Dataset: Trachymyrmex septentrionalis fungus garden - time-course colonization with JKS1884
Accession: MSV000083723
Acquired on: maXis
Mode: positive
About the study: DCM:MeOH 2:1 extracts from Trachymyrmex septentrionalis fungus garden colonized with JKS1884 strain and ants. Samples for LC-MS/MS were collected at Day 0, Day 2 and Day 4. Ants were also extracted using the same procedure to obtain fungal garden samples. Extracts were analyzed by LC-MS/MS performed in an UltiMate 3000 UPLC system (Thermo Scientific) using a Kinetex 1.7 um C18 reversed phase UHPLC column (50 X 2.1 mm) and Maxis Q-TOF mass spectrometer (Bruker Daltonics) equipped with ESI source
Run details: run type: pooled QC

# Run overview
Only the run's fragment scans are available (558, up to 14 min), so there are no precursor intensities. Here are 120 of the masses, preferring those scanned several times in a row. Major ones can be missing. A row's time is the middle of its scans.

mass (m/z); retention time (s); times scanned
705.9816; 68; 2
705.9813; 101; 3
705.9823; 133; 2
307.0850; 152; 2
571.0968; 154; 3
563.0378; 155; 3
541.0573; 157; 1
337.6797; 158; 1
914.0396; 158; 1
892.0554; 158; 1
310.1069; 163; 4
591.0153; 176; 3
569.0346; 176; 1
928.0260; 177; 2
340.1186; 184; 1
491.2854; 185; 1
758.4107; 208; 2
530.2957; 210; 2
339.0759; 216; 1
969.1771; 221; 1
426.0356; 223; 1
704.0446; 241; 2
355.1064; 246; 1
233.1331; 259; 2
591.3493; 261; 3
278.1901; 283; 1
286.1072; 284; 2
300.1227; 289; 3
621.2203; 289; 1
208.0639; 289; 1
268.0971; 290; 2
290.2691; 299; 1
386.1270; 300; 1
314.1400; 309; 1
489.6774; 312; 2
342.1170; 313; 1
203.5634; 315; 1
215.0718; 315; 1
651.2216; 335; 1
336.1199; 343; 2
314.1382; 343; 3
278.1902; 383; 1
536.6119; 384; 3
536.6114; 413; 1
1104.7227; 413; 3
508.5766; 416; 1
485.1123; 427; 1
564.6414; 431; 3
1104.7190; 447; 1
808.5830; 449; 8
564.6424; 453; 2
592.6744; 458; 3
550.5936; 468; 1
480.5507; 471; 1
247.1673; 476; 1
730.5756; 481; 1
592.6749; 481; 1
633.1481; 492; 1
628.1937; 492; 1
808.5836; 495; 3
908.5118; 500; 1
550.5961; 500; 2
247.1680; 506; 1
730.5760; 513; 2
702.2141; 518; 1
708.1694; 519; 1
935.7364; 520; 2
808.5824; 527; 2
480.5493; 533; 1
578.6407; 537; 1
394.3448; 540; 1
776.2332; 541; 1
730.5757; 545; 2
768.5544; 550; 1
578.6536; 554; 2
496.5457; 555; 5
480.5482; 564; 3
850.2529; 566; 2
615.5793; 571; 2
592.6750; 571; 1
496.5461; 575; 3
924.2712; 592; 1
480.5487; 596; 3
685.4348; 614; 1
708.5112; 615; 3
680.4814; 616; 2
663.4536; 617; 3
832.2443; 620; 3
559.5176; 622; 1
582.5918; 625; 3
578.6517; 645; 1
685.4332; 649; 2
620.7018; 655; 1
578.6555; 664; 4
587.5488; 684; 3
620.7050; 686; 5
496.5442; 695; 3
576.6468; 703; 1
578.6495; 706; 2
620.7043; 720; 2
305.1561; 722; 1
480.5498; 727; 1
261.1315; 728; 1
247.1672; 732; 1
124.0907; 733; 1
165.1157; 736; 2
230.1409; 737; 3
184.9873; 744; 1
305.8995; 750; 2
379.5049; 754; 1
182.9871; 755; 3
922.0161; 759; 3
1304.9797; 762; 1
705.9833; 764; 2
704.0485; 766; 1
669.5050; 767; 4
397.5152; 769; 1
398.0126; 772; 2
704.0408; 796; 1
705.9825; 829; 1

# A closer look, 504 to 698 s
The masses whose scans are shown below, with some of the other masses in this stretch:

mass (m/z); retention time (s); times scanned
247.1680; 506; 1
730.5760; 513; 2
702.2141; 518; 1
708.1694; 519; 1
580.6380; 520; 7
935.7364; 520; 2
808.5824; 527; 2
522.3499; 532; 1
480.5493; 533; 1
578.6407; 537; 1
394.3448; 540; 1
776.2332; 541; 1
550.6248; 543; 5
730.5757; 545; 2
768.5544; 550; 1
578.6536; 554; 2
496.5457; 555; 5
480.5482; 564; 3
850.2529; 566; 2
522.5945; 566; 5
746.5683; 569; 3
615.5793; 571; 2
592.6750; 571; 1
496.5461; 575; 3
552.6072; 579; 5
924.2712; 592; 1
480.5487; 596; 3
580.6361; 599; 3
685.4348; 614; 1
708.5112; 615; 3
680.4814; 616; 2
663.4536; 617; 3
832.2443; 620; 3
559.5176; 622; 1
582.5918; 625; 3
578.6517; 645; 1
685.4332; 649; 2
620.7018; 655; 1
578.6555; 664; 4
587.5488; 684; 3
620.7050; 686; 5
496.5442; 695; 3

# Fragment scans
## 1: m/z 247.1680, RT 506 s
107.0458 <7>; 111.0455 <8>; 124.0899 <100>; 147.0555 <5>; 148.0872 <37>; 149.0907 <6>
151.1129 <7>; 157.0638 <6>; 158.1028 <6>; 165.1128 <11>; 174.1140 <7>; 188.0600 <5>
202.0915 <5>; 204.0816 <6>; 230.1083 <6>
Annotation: The ion at 124.0899 would be the monomer if this is a proton-bound dimer. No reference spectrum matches. Formula: undetermined. Small ions: 174.1140 C8H16NO3+, 151.1129 C10H15O+, 148.0872 C8H10N3+, 111.0455 C6H7O2+.

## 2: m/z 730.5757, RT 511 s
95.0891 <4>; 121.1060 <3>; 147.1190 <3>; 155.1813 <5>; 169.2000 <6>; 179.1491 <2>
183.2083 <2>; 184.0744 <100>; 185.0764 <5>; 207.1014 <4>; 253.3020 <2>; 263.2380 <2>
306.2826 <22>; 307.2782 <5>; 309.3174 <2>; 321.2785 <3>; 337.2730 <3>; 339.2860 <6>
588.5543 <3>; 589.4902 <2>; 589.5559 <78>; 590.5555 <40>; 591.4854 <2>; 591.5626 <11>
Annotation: Ion formula C41H81NO7P+; adduct and structure open. Class: Glycerophospholipids.
Fragment ions: 590.5555: C38H72NO3+ | 589.5559: C39H73O3+ | 306.2826: C20H36NO+ | 184.0744: C5H15NO4P+ | 155.1813: C11H23+

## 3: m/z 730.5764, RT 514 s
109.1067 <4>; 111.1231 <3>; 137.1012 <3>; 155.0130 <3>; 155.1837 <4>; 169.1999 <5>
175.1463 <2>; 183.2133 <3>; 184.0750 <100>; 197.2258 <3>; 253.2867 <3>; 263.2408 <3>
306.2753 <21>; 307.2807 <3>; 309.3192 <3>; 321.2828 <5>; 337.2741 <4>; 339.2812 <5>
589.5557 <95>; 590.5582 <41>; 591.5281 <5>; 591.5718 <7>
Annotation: Ion formula C41H81NO7P+; adduct and structure open. Class: Glycerophospholipids.
Fragment ions: 591.5718: C39H75O3+ | 589.5557: C39H73O3+ | 184.0750: C5H15NO4P+

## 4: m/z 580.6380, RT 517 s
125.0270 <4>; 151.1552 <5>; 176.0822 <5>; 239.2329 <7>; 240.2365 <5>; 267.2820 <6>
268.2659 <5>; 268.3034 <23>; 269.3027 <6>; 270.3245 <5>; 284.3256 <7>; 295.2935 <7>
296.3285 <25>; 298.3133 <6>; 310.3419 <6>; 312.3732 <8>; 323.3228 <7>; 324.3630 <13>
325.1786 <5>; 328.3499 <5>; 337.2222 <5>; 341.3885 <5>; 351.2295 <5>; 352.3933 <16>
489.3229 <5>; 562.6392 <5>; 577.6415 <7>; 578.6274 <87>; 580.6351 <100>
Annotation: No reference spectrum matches. Tentative formulas, best first: C39H82NO+ 0.32.

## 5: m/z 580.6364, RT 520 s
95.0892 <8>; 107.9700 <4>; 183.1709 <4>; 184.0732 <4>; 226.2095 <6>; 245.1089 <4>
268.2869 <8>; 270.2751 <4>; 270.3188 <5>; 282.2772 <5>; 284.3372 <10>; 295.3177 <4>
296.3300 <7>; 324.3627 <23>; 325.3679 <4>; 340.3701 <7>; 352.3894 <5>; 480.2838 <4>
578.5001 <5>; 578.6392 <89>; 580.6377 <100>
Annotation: Ion formula probably C39H82NO+. A better scan would help confirm this.

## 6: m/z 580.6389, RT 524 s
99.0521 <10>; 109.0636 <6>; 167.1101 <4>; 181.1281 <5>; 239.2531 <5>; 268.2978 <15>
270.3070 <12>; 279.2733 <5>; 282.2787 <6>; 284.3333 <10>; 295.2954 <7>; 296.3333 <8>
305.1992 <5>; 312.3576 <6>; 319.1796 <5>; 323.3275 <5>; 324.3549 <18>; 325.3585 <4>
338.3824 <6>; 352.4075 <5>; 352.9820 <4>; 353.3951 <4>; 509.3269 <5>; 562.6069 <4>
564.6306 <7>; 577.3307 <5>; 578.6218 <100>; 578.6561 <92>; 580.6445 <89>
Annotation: Ion formula probably C39H82NO+.

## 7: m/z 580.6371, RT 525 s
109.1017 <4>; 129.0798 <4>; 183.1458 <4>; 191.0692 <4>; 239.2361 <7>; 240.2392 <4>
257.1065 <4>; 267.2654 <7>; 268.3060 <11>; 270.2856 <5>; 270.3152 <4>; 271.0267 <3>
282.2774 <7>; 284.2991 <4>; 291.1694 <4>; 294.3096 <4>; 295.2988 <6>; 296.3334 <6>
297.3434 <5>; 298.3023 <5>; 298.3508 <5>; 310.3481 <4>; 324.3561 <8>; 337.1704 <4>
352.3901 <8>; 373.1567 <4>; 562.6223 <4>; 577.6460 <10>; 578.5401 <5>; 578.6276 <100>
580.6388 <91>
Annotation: Ion formula probably C39H82NO+.

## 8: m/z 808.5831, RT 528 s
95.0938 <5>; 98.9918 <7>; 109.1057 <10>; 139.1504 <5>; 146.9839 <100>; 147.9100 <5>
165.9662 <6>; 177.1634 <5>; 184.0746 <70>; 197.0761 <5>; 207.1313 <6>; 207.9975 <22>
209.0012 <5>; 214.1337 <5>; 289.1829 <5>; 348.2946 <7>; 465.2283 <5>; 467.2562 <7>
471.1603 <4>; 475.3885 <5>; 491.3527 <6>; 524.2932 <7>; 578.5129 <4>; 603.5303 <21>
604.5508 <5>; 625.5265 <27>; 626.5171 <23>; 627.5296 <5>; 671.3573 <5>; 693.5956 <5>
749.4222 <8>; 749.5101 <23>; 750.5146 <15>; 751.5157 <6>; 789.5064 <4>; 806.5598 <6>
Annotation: Ion formula probably C44H84NNaO8P+. Class: Glycerophospholipids.
Fragment ions: 749.5101: C41H75NaO8P+ loss of C3H9N | 467.2562: C23H41NaO6P+ | 289.1829: C18H25O3+ | 165.9662: C4H2NNaO3P+ | 146.9839: C4H4O4P+

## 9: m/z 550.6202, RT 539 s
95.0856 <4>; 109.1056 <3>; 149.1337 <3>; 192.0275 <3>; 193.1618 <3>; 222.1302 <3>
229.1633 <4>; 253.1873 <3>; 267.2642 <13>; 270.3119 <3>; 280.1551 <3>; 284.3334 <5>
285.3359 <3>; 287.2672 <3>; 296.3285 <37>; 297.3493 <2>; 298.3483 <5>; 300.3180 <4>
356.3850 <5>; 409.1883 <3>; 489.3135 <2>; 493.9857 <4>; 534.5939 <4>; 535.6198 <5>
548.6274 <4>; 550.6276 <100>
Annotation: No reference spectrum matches. Formula: undetermined. Small ions: 149.1337 C11H17+, 95.0856 C7H11+.

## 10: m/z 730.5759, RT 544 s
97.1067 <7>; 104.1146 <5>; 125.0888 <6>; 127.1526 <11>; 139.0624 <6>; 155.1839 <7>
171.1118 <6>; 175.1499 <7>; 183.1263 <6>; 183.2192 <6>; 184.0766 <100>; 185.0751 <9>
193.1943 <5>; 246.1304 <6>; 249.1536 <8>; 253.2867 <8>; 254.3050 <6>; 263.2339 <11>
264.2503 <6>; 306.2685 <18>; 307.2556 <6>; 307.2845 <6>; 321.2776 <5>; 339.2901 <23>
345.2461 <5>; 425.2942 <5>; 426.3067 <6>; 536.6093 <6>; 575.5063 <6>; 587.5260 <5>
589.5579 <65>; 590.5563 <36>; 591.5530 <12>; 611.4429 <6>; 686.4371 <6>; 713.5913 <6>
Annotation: Ion formula probably C41H81NO7P+. Class: Glycerophospholipids. A better scan would help confirm this.
Fragment ions: 590.5563: C38H72NO3+ | 589.5579: C39H73O3+ | 575.5063: C37H67O4+ | 345.2461: C22H33O3+ | 339.2901: C21H39O3+ | 246.1304: C18H16N+ | 184.0766: C12H10NO+ | 175.1499: C13H19+

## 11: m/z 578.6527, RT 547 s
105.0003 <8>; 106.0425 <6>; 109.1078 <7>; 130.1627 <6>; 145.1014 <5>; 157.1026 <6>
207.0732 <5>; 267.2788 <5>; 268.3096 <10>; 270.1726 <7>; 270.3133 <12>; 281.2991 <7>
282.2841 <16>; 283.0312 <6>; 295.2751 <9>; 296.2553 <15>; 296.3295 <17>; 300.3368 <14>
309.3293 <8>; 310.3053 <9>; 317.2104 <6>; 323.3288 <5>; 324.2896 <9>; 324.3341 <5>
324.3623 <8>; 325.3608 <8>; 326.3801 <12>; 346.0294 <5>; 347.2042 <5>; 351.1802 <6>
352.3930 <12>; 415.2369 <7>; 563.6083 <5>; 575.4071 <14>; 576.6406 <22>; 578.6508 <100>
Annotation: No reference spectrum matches. Formula: undetermined. Small ions: 157.1026 C12H13+, 145.1014 C11H13+.

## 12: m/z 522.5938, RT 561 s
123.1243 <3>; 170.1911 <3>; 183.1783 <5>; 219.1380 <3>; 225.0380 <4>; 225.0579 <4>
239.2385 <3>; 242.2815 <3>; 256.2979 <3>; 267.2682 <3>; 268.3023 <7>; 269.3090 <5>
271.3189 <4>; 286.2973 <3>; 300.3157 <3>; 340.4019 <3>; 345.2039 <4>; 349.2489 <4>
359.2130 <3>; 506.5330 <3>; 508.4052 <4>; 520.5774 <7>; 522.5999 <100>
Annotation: Ion formula probably C36H76N+. A better scan would help confirm this.

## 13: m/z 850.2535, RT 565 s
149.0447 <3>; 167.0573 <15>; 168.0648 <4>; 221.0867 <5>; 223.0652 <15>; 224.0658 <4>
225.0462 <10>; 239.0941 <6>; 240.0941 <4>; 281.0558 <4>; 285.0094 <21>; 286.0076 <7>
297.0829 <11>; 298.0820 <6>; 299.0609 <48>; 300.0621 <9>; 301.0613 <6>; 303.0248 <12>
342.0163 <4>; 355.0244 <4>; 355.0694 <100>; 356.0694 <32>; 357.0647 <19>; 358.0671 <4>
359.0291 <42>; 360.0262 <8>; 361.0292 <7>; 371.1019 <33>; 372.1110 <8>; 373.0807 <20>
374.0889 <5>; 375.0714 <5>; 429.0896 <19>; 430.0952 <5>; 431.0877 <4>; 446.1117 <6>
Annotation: Reads as siloxane background ion.

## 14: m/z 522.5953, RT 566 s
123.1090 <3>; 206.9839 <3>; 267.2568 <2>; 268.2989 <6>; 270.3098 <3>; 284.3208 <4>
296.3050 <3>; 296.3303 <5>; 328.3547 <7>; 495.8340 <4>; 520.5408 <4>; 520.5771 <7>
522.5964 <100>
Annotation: Ion formula probably C36H76N+.

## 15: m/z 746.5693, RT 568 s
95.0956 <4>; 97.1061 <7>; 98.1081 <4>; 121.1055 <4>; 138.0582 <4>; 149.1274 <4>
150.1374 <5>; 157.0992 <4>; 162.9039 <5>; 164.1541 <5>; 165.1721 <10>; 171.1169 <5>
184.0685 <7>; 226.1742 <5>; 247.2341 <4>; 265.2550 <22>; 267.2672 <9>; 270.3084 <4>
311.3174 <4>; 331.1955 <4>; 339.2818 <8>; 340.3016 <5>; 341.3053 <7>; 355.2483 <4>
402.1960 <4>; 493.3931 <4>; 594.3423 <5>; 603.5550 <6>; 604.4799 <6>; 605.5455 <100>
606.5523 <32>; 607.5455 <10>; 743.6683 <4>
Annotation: Ion formula C41H81NO8P+; adduct and structure open. Class: Glycerophospholipids.
Fragment ions: 607.5455: C35H76O5P+ | 493.3931: C30H53O5+ | 341.3053: C21H41O3+ | 340.3016: C24H38N+ | 265.2550: C18H33O+ | 171.1169: C13H15+

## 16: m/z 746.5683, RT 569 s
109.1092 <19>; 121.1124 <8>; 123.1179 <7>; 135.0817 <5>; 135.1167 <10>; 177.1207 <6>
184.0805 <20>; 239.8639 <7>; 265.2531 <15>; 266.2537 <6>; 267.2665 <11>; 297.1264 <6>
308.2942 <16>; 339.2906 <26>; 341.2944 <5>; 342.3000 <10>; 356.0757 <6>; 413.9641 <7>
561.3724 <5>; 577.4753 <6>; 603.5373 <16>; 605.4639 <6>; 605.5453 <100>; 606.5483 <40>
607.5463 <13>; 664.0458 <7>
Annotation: Ion C41H81NO8P+, likely [M+H]+ of C41H80NO8P; structure open. Class: Glycerophospholipids.
Fragment ions: 607.5463: C35H76O5P+ | 603.5373: C39H71O4+ | 342.3000: C20H40NO3+ | 339.2906: C21H39O3+ | 297.1264: C15H22O4P+ | 265.2531: C18H33O+ | 135.1167: C10H15+ | 135.0817: C9H11O+ | 123.1179: C9H15+

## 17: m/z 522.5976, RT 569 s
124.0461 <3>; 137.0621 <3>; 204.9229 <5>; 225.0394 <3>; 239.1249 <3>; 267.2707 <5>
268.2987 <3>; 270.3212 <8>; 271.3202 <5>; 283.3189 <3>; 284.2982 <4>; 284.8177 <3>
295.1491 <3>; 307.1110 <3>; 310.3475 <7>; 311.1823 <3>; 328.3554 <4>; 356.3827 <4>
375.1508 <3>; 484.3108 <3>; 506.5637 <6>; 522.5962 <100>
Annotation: Ion formula probably C36H76N+. A better scan would help confirm this.

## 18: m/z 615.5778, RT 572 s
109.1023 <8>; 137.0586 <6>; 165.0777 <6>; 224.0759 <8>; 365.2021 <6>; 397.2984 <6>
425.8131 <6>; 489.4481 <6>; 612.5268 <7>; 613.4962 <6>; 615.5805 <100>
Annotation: Ion formula probably C38H76N2NaO2+. Another ion of the same compound would help confirm this.

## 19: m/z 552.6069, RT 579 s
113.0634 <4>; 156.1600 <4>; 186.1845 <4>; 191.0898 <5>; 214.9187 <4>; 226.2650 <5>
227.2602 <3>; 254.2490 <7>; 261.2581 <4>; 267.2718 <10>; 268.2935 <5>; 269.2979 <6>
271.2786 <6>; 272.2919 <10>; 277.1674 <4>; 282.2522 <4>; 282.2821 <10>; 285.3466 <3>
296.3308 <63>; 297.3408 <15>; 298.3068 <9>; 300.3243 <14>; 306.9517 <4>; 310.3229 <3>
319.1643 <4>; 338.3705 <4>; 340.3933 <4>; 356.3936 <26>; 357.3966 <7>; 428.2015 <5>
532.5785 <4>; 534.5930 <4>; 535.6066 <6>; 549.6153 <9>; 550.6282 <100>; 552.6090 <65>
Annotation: Ion formula probably C37H78NO+.

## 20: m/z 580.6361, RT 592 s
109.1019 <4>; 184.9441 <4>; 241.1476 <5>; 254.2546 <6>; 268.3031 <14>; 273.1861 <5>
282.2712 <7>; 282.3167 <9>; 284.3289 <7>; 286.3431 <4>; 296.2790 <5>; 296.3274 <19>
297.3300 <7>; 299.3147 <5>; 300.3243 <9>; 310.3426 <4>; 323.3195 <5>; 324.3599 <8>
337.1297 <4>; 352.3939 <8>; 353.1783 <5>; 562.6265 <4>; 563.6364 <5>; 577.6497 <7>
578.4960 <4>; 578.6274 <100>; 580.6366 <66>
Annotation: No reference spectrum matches. Tentative formulas, best first: C39H82NO+ 0.55. The first would be C39H81NO as [M+H]+. If C39H82NO+: assigned product ions: 352.3939 C24H50N+, 282.3167 C19H40N+, 268.3031 C18H38N+, 109.1019 C8H13+.

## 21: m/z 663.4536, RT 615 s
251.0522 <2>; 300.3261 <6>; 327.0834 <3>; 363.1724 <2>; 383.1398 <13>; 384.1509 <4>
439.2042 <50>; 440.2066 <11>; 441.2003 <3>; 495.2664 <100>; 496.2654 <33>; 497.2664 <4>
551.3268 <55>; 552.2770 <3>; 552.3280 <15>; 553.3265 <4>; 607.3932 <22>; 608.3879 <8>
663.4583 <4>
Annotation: Level 2: Tris(2,4-di-tert-butylphenyl)phosphate | C42H63O4P | [M+H]+ | CC(C)(C)c1ccc(OP(=O)(Oc2ccc(C(C)(C)C)cc2C(C)(C)C)Oc2ccc(C(C)(C)C)cc2C(C)(C)C)c(C(C)(C)C)c1. Class: Organic acids and derivatives > Organic phosphoric acids and derivatives.
Fragment ions: 663.4583: precursor | 607.3932: C38H56O4P+ loss of C4H8 | 495.2664: C30H40O4P+ | 439.2042: C26H32O4P+

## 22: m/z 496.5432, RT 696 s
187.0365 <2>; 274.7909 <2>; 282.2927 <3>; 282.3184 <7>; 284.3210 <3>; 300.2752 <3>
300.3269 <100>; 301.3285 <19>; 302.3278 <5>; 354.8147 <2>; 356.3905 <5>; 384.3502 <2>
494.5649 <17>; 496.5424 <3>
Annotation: Ion formula C33H70NO+; adduct and structure open.
Fragment ions: 496.5424: precursor | 356.3905: C23H50NO+ | 300.3269: C19H42NO+ | 282.3184: C19H40N+

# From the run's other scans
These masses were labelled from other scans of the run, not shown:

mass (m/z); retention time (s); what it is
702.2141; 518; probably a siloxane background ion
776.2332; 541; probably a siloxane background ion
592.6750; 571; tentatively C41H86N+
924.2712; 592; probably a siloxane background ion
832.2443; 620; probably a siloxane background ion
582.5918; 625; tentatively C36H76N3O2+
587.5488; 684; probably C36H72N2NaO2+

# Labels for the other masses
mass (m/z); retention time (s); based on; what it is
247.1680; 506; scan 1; unlabelled
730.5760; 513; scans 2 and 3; C41H81NO7P+
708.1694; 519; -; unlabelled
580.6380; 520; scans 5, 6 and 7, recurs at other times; tentatively C39H82NO+ (perhaps background, or a peak's tail)
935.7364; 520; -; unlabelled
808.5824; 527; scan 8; tentatively C44H84NNaO8P+
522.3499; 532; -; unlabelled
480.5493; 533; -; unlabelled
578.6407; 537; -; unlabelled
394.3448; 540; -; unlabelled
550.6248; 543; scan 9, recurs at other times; unlabelled (perhaps background, or a peak's tail)
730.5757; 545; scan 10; tentatively C41H81NO7P+
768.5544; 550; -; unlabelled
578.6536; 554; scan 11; unlabelled
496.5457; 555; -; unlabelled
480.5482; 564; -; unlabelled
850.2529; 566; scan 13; probably a siloxane background ion
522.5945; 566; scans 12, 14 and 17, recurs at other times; tentatively C36H76N+ (perhaps background, or a peak's tail)
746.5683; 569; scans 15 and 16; probably C41H80NO8P [M+H]+
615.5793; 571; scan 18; tentatively C38H76N2NaO2+
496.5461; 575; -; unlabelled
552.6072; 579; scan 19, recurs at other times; tentatively C37H78NO+ (perhaps background, or a peak's tail)
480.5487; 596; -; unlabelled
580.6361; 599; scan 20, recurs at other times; unlabelled (perhaps background, or a peak's tail)
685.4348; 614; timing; probably [M+Na]+ of the molecule that gives 663.4536 (putatively Tris(2,4-di-tert-butylphenyl)phosphate), usually a lab contaminant
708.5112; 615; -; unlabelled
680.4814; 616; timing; probably [M+NH4]+ of the molecule that gives 663.4536 (putatively Tris(2,4-di-tert-butylphenyl)phosphate), usually a lab contaminant
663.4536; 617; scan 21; putatively Tris(2,4-di-tert-butylphenyl)phosphate, C42H63O4P [M+H]+, usually a lab contaminant
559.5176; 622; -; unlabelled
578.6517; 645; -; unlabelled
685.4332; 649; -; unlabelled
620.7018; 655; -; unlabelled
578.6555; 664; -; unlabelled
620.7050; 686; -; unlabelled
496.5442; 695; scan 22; C33H70NO+

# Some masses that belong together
- At 617 s, 3 masses probably come from one molecule, putatively Tris(2,4-di-tert-butylphenyl)phosphate (C42H63O4P), usually a lab contaminant: 663.4536 [M+H]+, 685.4348 [M+Na]+ and 680.4814 [M+NH4]+.